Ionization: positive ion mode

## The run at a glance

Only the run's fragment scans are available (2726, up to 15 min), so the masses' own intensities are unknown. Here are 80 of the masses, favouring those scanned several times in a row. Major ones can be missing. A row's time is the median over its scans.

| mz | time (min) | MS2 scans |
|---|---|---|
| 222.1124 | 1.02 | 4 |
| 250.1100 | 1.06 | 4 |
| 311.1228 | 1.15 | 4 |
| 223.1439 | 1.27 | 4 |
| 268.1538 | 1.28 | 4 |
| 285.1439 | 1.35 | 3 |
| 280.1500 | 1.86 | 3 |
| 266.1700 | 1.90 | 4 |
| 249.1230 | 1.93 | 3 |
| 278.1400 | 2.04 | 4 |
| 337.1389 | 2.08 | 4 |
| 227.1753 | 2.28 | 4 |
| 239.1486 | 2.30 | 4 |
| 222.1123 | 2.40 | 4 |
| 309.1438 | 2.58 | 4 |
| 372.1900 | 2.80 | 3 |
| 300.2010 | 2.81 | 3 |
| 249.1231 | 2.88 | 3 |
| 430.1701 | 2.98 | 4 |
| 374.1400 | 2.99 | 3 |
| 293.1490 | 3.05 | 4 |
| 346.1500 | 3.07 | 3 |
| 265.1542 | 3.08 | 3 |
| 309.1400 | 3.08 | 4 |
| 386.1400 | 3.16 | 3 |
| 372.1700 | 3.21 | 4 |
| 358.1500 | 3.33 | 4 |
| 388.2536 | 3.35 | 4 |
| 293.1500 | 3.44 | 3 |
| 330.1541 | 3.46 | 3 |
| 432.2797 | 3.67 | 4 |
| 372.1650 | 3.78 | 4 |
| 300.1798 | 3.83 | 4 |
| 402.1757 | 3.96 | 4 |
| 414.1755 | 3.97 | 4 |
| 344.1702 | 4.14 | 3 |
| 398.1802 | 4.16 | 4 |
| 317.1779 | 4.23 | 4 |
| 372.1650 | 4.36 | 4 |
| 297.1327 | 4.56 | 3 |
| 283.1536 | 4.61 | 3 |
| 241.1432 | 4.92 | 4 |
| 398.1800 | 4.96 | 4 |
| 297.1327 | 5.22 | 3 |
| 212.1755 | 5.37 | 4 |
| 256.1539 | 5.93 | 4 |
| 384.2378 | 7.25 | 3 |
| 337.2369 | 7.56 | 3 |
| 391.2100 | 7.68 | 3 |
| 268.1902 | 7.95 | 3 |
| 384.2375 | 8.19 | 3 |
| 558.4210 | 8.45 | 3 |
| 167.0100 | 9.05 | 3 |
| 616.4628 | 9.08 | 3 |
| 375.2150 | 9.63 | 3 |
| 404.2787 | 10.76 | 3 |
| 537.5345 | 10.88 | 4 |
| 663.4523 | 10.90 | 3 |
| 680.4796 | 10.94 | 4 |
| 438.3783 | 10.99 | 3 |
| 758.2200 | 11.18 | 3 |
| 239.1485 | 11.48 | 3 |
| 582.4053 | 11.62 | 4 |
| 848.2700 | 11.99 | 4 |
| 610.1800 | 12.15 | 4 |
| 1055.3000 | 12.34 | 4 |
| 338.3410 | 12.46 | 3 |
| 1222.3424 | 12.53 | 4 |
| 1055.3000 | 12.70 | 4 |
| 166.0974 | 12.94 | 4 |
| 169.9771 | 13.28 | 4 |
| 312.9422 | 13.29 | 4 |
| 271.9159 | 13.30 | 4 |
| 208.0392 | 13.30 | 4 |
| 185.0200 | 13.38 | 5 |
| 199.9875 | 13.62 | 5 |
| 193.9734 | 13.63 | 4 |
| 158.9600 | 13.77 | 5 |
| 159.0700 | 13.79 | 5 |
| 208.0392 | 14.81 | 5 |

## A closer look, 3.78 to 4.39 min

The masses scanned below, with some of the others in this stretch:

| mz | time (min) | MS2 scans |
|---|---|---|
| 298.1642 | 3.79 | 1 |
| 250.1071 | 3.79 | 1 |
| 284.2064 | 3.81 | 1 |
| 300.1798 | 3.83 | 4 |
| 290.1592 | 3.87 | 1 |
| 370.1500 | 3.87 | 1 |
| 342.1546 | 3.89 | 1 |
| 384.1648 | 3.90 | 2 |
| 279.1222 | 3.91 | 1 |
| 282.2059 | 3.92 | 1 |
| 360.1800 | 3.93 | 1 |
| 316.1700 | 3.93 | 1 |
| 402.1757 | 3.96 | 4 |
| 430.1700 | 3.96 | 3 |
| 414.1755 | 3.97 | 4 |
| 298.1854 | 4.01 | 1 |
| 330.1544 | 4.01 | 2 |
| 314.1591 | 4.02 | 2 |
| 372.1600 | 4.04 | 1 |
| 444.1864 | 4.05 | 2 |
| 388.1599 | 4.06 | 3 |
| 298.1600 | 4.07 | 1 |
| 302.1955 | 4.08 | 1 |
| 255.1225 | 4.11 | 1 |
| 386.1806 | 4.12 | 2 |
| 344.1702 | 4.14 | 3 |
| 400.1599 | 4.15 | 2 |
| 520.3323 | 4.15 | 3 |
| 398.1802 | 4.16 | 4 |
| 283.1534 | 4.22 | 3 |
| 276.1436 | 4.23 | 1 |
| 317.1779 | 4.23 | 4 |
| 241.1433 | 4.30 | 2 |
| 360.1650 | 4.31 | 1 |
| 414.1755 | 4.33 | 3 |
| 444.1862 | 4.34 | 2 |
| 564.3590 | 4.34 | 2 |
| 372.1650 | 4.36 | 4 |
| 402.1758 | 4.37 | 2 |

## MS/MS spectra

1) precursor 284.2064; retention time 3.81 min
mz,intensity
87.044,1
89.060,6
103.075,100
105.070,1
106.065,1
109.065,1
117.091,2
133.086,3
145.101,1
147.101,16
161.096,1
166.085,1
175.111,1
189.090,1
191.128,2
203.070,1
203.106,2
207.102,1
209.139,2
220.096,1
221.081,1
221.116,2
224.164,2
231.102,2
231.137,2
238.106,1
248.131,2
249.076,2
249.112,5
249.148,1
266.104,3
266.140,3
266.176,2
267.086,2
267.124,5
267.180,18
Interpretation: Tentatively 2,5,8,11,14,17-Hexaoxaoctadecane, COCCOCCOCCOCCOCCOC (C12H26O6, [M+NH4]+). Confidence 0.55.
Structure candidates for C12H26O6 [M+NH4]+, most likely first: 2,5,8,11,14,17-Hexaoxaoctadecane, COCCOCCOCCOCCOCCOC: 0.55; something else: 0.45
Annotated peaks: 89.060: C4H9O2+; 103.075: C5H11O2+; 147.101: C7H15O3+; 267.180: C12H27O6+ (NH3 lost)

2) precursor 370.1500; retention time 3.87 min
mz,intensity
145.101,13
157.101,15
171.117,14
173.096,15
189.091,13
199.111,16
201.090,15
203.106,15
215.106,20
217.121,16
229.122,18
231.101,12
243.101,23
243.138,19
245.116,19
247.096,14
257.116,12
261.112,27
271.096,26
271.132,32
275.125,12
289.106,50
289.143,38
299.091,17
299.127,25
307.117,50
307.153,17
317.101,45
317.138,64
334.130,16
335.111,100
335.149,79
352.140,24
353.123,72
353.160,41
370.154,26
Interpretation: C17H24NO8+; most likely C17H20O8 as [M+NH4]+. No structure assigned. Confidence 0.89.
Annotated peaks: 157.101: C12H13+; 171.117: C13H15+ (C4H9NO8 lost); 173.096: C12H13O+ (C5H11NO7 lost); 189.091: C12H13O2+ (C5H11NO6 lost); 199.111: C14H15O+ (C3H9NO7 lost); 201.090: C13H13O2+ (C4H11NO6 lost); 203.106: C13H15O2+ (C4H9NO6 lost); 215.106: C14H15O2+ (C3H9NO6 lost); 217.121: C14H17O2+ (C3H7NO6 lost); 229.122: C15H17O2+ (C2H7NO6 lost); 231.101: C14H15O3+ (C3H9NO5 lost); 243.101: C15H15O3+; 243.138: C16H19O2+ (CH5NO6 lost); 245.116: C15H17O3+ (C2H7NO5 lost); 247.096: C14H15O4+ (C3H9NO4 lost); 257.116: C16H17O3+; 261.112: C15H17O4+ (C2H7NO4 lost); 271.096: C16H15O4+; 289.106: C16H17O5+; 299.091: C17H15O5+; 307.117: C16H19O6+ (CH5NO2 lost); 317.101: C17H17O6+ (2 H2O + NH3 lost); 335.111: C17H19O7+ (H2O + NH3 lost); 353.123: C17H21O8+ (NH3 lost)

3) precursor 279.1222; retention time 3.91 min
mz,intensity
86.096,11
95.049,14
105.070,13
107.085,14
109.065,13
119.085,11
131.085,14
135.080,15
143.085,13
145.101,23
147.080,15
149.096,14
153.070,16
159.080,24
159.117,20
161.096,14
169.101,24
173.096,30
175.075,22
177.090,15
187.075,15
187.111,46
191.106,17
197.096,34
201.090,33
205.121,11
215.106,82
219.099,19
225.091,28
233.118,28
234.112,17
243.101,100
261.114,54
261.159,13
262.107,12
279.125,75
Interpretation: Neutral losses: 2 H2O to 243.101, CH2O2 to 233.118, 3 H2O to 225.091, CH2O2 + H2O to 215.106. Fragments with one fitting formula: 169.101 C13H13+, 149.096 C10H13O+, 143.085 C11H11+, 131.085 C10H11+, 119.085 C9H11+, 109.065 C7H9O+, 107.085 C8H11+, 105.070 C8H9+, 95.049 C6H7O+, 86.096 C5H12N+.

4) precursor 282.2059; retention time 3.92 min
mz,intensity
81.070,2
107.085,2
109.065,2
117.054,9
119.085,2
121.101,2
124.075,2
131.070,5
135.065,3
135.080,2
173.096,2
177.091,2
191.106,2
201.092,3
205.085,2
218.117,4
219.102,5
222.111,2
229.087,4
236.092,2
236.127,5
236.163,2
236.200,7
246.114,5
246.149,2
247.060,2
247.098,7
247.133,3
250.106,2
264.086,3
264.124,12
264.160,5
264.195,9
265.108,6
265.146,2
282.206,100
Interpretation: C16H28NO3+; most likely C16H27NO3 as [M+H]+. No structure assigned.

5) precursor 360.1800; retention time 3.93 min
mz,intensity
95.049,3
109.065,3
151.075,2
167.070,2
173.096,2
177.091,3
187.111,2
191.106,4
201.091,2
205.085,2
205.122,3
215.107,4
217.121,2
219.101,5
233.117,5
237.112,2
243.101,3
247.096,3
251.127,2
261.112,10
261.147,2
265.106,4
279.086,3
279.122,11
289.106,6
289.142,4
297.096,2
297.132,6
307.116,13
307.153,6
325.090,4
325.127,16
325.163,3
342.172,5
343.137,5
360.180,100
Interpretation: Fragments with one fitting formula: 167.070 C9H11O3+, 151.075 C9H11O2+, 109.065 C7H9O+, 95.049 C6H7O+.

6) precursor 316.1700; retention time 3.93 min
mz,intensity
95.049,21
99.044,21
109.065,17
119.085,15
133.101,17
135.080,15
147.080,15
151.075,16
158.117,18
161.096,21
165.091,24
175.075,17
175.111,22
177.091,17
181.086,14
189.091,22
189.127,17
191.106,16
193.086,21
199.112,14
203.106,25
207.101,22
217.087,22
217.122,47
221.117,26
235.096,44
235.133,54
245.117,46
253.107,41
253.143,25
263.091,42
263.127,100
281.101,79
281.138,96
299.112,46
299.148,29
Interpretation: Fragments with one fitting formula: 158.117 C8H16NO2+, 119.085 C9H11+, 109.065 C7H9O+, 99.044 C5H7O2+, 95.049 C6H7O+.

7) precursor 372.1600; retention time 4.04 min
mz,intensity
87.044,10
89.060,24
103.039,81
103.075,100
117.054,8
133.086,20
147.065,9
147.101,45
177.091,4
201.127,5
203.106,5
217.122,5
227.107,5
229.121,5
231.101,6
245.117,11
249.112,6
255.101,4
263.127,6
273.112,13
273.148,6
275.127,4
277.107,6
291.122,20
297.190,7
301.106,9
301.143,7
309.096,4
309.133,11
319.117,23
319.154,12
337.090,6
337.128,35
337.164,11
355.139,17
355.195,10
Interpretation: Likely metal adduct ion. Confidence 0.73.

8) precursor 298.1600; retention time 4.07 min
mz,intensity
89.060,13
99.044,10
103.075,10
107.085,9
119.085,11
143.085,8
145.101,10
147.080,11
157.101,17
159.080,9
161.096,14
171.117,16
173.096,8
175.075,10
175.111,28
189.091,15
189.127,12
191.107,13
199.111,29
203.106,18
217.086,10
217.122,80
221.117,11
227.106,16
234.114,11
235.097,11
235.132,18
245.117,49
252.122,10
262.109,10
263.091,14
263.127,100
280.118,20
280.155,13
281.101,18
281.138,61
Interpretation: Fragments with one fitting formula: 143.085 C11H11+, 119.085 C9H11+, 107.085 C8H11+, 103.075 C5H11O2+, 99.044 C5H7O2+, 89.060 C4H9O2+.

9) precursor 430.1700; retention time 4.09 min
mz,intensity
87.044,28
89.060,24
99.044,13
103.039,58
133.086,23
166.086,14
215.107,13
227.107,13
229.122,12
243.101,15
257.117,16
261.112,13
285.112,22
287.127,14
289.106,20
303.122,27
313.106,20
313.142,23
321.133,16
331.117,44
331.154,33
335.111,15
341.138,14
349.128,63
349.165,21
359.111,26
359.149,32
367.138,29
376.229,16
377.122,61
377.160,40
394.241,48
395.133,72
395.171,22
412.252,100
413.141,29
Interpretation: C19H28NO10+; most likely C19H24O10 as [M+NH4]+. No structure assigned. Confidence 0.96.
Annotated peaks: 87.044: C4H7O2+; 89.060: C4H9O2+; 99.044: C5H7O2+; 103.039: C4H7O3+; 166.086: C9H12NO2+; 215.107: C14H15O2+; 227.107: C15H15O2+; 229.122: C15H17O2+; 257.117: C16H17O3+; 261.112: C15H17O4+ (C4H11NO6 lost); 285.112: C17H17O4+; 287.127: C17H19O4+; 289.106: C16H17O5+; 303.122: C17H19O5+; 313.106: C18H17O5+; 321.133: C17H21O6+ (C2H7NO4 lost); 331.117: C18H19O6+; 335.111: C17H19O7+; 349.128: C18H21O7+; 359.111: C19H19O7+; 367.138: C18H23O8+ (CH5NO2 lost); 377.122: C19H21O8+ (2 H2O + NH3 lost); 395.133: C19H23O9+ (H2O + NH3 lost)

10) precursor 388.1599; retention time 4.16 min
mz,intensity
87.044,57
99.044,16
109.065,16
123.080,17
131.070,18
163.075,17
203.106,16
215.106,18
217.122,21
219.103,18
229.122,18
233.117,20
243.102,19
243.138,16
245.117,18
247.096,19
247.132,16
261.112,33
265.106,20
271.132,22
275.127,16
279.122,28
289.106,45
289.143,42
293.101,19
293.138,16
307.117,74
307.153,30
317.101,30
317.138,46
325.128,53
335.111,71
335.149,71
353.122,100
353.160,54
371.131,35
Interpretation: C17H26NO9+; most likely C17H22O9 as [M+NH4]+. No structure assigned. Confidence 0.95.
Annotated peaks: 87.044: C4H7O2+; 99.044: C5H7O2+; 109.065: C7H9O+; 131.070: C6H11O3+; 163.075: C10H11O2+; 203.106: C13H15O2+ (C4H11NO7 lost); 215.106: C14H15O2+; 217.122: C14H17O2+ (C3H9NO7 lost); 219.103: C16H13N+•; 229.122: C15H17O2+; 233.117: C14H17O3+ (C3H9NO6 lost); 243.102: C15H15O3+; 243.138: C16H19O2+; 245.117: C15H17O3+; 247.096: C14H15O4+; 247.132: C15H19O3+ (C2H7NO6 lost); 261.112: C15H17O4+; 265.106: C14H17O5+ (C3H9NO4 lost); 275.127: C16H19O4+; 279.122: C15H19O5+ (C2H7NO4 lost); 289.106: C16H17O5+; 293.101: C15H17O6+; 293.138: C16H21O5+ (CH5NO4 lost); 307.117: C16H19O6+; 317.101: C17H17O6+; 325.128: C16H21O7+ (CH5NO2 lost); 335.111: C17H19O7+ (2 H2O + NH3 lost); 353.122: C17H21O8+ (H2O + NH3 lost)

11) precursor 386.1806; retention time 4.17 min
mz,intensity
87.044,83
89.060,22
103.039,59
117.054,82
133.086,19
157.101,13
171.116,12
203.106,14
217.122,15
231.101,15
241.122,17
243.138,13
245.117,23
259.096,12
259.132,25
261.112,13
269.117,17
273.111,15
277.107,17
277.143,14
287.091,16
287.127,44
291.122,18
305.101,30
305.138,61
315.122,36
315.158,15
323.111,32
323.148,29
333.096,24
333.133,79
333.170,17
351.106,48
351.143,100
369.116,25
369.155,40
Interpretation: C18H28NO8+; most likely C18H24O8 as [M+NH4]+. No structure assigned. Confidence 0.98.
Annotated peaks: 87.044: C4H7O2+; 89.060: C4H9O2+; 103.039: C4H7O3+; 117.054: C5H9O3+; 157.101: C12H13+; 171.116: C13H15+; 203.106: C13H15O2+ (C5H13NO6 lost); 217.122: C14H17O2+ (C4H11NO6 lost); 241.122: C16H17O2+; 243.138: C16H19O2+; 245.117: C15H17O3+; 259.096: C15H15O4+; 259.132: C16H19O3+; 261.112: C15H17O4+; 269.117: C17H17O3+; 273.111: C16H17O4+; 277.107: C15H17O5+; 277.143: C16H21O4+ (C2H7NO4 lost); 287.091: C16H15O5+; 287.127: C17H19O4+; 291.122: C16H19O5+; 305.101: C16H17O6+; 305.138: C17H21O5+; 315.122: C18H19O5+; 323.111: C16H19O7+; 323.148: C17H23O6+ (CH5NO2 lost); 333.133: C18H21O6+ (2 H2O + NH3 lost); 351.143: C18H23O7+ (H2O + NH3 lost); 369.155: C18H25O8+ (NH3 lost)

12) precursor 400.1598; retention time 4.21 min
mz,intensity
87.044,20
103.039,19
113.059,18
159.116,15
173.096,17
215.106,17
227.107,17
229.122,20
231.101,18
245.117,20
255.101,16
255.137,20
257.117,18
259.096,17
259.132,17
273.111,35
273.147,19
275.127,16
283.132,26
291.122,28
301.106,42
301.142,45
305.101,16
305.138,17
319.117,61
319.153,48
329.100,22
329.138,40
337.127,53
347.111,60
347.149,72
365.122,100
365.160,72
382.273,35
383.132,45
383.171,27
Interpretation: C18H26NO9+; most likely C18H22O9 as [M+NH4]+. No structure assigned. Confidence 0.97.
Annotated peaks: 87.044: C4H7O2+; 103.039: C4H7O3+; 113.059: C6H9O2+; 173.096: C12H13O+; 215.106: C14H15O2+ (C4H11NO7 lost); 227.107: C15H15O2+; 229.122: C15H17O2+ (C3H9NO7 lost); 231.101: C14H15O3+ (C4H11NO6 lost); 245.117: C15H17O3+ (C3H9NO6 lost); 255.101: C16H15O3+; 255.137: C17H19O2+; 257.117: C16H17O3+; 259.096: C15H15O4+; 259.132: C16H19O3+ (C2H7NO6 lost); 273.111: C16H17O4+; 273.147: C17H21O3+ (CH5NO6 lost); 275.127: C16H19O4+ (C2H7NO5 lost); 291.122: C16H19O5+ (C2H7NO4 lost); 301.106: C17H17O5+; 305.101: C16H17O6+; 305.138: C17H21O5+ (CH5NO4 lost); 319.117: C17H19O6+; 329.100: C18H17O6+; 337.127: C17H21O7+ (CH5NO2 lost); 347.111: C18H19O7+ (2 H2O + NH3 lost); 365.122: C18H21O8+ (H2O + NH3 lost); 383.132: C18H23O9+ (NH3 lost)

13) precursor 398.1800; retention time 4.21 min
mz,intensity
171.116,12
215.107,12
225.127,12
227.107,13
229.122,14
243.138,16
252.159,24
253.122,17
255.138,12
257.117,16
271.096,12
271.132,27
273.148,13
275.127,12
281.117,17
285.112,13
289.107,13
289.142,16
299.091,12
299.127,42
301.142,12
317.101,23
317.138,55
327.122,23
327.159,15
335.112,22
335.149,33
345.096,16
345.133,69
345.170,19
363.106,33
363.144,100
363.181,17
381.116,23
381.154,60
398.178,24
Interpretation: Ion formula C19H28NO8+; adduct and structure open. Confidence 1.00.
Annotated peaks: 171.116: C13H15+; 215.107: C14H15O2+ (C5H13NO6 lost); 225.127: C16H17O+; 229.122: C15H17O2+ (C4H11NO6 lost); 243.138: C16H19O2+ (C3H9NO6 lost); 252.159: C14H22NO3+ (C5H6O5 lost); 253.122: C17H17O2+; 255.138: C17H19O2+; 257.117: C16H17O3+; 271.096: C16H15O4+; 271.132: C17H19O3+; 273.148: C17H21O3+ (C2H7NO5 lost); 275.127: C16H19O4+ (C3H9NO4 lost); 281.117: C18H17O3+; 285.112: C17H17O4+; 289.107: C16H17O5+; 289.142: C17H21O4+ (C2H7NO4 lost); 299.091: C17H15O5+; 299.127: C18H19O4+; 301.142: C18H21O4+; 317.101: C17H17O6+; 317.138: C18H21O5+; 327.122: C19H19O5+; 335.112: C17H19O7+; 335.149: C18H23O6+ (CH5NO2 lost); 345.133: C19H21O6+ (2 H2O + NH3 lost); 363.144: C19H23O7+ (H2O + NH3 lost); 381.154: C19H25O8+ (NH3 lost); 398.178: precursor

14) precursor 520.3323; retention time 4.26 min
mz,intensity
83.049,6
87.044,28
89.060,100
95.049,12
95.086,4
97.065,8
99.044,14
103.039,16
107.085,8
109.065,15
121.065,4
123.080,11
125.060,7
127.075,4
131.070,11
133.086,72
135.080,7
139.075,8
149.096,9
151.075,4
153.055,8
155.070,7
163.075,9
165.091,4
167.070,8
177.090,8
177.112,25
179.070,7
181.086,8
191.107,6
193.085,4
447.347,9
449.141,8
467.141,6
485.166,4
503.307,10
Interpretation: [M+NH4]+ of C22H46O12, probably undecaethylene glycol, OCCOCCOCCOCCOCCOCCOCCOCCOCCOCCOCCO. Confidence 0.82.
Structure candidates for C22H46O12 [M+NH4]+, most likely first: undecaethylene glycol, OCCOCCOCCOCCOCCOCCOCCOCCOCCOCCOCCO: 0.82; something else: 0.18
Annotated peaks: 83.049: C5H7O+; 87.044: C4H7O2+; 89.060: C4H9O2+ (*CCOCCO); 95.049: C6H7O+; 95.086: C7H11+; 97.065: C6H9O+; 99.044: C5H7O2+; 103.039: C4H7O3+; 107.085: C8H11+; 109.065: C7H9O+; 121.065: C8H9O+; 125.060: C7H9O2+; 127.075: C7H11O2+; 131.070: C6H11O3+; 139.075: C8H11O2+; 149.096: C10H13O+; 151.075: C9H11O2+; 153.055: C8H9O3+; 155.070: C8H11O3+; 163.075: C10H11O2+; 165.091: C10H13O2+; 167.070: C9H11O3+; 177.090: C11H13O2+; 177.112: C8H17O4+ (*CCOCCOCCOCCO); 179.070: C10H11O3+; 181.086: C10H13O3+; 191.107: C12H15O2+; 193.085: C11H13O3+; 503.307: C22H47O12+ (NH3 lost)

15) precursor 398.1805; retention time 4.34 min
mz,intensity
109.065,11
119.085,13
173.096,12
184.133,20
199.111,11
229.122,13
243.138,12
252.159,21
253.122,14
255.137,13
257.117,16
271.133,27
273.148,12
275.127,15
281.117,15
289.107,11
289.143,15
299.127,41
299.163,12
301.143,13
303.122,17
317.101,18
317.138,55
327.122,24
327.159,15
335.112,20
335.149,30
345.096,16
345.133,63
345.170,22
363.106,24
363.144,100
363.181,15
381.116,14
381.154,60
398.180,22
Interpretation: Ion formula C19H28NO8+; adduct and structure open. Confidence 1.00.
Annotated peaks: 109.065: C7H9O+; 119.085: C9H11+; 173.096: C12H13O+; 184.133: C10H18NO2+; 199.111: C14H15O+ (C5H13NO7 lost); 229.122: C15H17O2+ (C4H11NO6 lost); 243.138: C16H19O2+ (C3H9NO6 lost); 252.159: C14H22NO3+ (C5H6O5 lost); 253.122: C17H17O2+; 255.137: C17H19O2+; 257.117: C16H17O3+; 271.133: C17H19O3+; 273.148: C17H21O3+ (C2H7NO5 lost); 275.127: C16H19O4+ (C3H9NO4 lost); 281.117: C18H17O3+; 289.107: C16H17O5+; 289.143: C17H21O4+ (C2H7NO4 lost); 299.127: C18H19O4+; 301.143: C18H21O4+; 303.122: C17H19O5+; 317.101: C17H17O6+; 317.138: C18H21O5+; 327.122: C19H19O5+; 335.112: C17H19O7+; 335.149: C18H23O6+ (CH5NO2 lost); 345.133: C19H21O6+ (2 H2O + NH3 lost); 363.144: C19H23O7+ (H2O + NH3 lost); 381.154: C19H25O8+ (NH3 lost); 398.180: precursor

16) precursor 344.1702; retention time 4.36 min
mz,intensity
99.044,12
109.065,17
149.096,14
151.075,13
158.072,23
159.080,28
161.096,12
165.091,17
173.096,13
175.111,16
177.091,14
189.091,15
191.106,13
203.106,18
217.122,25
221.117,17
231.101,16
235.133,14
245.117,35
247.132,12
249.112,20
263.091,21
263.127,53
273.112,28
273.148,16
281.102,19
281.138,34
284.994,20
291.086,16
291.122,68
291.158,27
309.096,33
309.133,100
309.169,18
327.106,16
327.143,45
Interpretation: C16H26NO7+; most likely C16H22O7 as [M+NH4]+. No structure assigned. Confidence 0.95.
Annotated peaks: 99.044: C5H7O2+; 109.065: C7H9O+; 149.096: C10H13O+ (C6H13NO6 lost); 151.075: C9H11O2+ (C7H15NO5 lost); 158.072: C11H10O+•; 159.080: C11H11O+; 161.096: C11H13O+ (C5H13NO6 lost); 165.091: C10H13O2+ (C6H13NO5 lost); 173.096: C12H13O+; 175.111: C12H15O+ (C4H11NO6 lost); 177.091: C11H13O2+ (C5H13NO5 lost); 189.091: C12H13O2+; 191.106: C12H15O2+ (C4H11NO5 lost); 203.106: C13H15O2+; 217.122: C14H17O2+; 221.117: C13H17O3+ (C3H9NO4 lost); 231.101: C14H15O3+; 235.133: C14H19O3+ (C2H7NO4 lost); 245.117: C15H17O3+; 247.132: C15H19O3+; 249.112: C14H17O4+; 263.091: C14H15O5+; 263.127: C15H19O4+; 273.112: C16H17O4+; 281.102: C14H17O6+; 281.138: C15H21O5+ (CH5NO2 lost); 291.122: C16H19O5+ (2 H2O + NH3 lost); 309.133: C16H21O6+ (H2O + NH3 lost); 327.143: C16H23O7+ (NH3 lost)

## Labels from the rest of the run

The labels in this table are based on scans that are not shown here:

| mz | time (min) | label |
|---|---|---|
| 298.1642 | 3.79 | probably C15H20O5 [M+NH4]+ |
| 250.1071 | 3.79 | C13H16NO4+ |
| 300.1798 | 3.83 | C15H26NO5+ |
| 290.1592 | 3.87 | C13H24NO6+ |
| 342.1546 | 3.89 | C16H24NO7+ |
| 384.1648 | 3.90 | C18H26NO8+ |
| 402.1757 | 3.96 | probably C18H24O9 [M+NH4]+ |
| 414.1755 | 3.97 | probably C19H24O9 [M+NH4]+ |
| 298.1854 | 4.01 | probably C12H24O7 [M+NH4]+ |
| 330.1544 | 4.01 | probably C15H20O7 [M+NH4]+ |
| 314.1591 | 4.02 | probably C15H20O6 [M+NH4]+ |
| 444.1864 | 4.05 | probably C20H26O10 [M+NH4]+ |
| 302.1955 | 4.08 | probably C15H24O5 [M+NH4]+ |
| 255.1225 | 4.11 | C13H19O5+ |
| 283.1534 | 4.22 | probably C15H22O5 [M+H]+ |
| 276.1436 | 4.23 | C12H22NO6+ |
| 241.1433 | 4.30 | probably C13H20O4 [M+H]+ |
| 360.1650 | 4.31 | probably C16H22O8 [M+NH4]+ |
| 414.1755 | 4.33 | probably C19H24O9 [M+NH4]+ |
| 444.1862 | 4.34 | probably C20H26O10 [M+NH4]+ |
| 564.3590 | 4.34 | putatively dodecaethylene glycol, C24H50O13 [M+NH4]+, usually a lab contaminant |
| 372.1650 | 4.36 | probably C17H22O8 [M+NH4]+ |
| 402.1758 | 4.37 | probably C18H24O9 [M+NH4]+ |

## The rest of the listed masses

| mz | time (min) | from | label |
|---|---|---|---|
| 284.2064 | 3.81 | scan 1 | tentatively 2,5,8,11,14,17-Hexaoxaoctadecane, C12H26O6 [M+NH4]+, usually a lab contaminant |
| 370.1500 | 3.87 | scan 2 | probably C17H20O8 [M+NH4]+ |
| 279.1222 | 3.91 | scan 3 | unknown |
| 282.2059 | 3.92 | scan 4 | probably C16H27NO3 [M+H]+ |
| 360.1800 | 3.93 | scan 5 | unknown |
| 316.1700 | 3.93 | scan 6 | unknown |
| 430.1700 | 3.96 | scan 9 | probably C19H24O10 [M+NH4]+ |
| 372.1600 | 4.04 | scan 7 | probably a metal adduct ion |
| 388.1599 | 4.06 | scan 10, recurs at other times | probably C17H22O9 [M+NH4]+ (perhaps background, or a peak's tail) |
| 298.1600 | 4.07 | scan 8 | unknown |
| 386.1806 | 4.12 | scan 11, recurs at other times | probably C18H24O8 [M+NH4]+ (perhaps background, or a peak's tail) |
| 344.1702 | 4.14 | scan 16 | probably C16H22O7 [M+NH4]+ |
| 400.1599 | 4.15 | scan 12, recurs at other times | probably C18H22O9 [M+NH4]+ (perhaps background, or a peak's tail) |
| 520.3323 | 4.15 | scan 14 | likely undecaethylene glycol, C22H46O12 [M+NH4]+, usually a lab contaminant |
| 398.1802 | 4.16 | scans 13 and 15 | C19H28NO8+ |
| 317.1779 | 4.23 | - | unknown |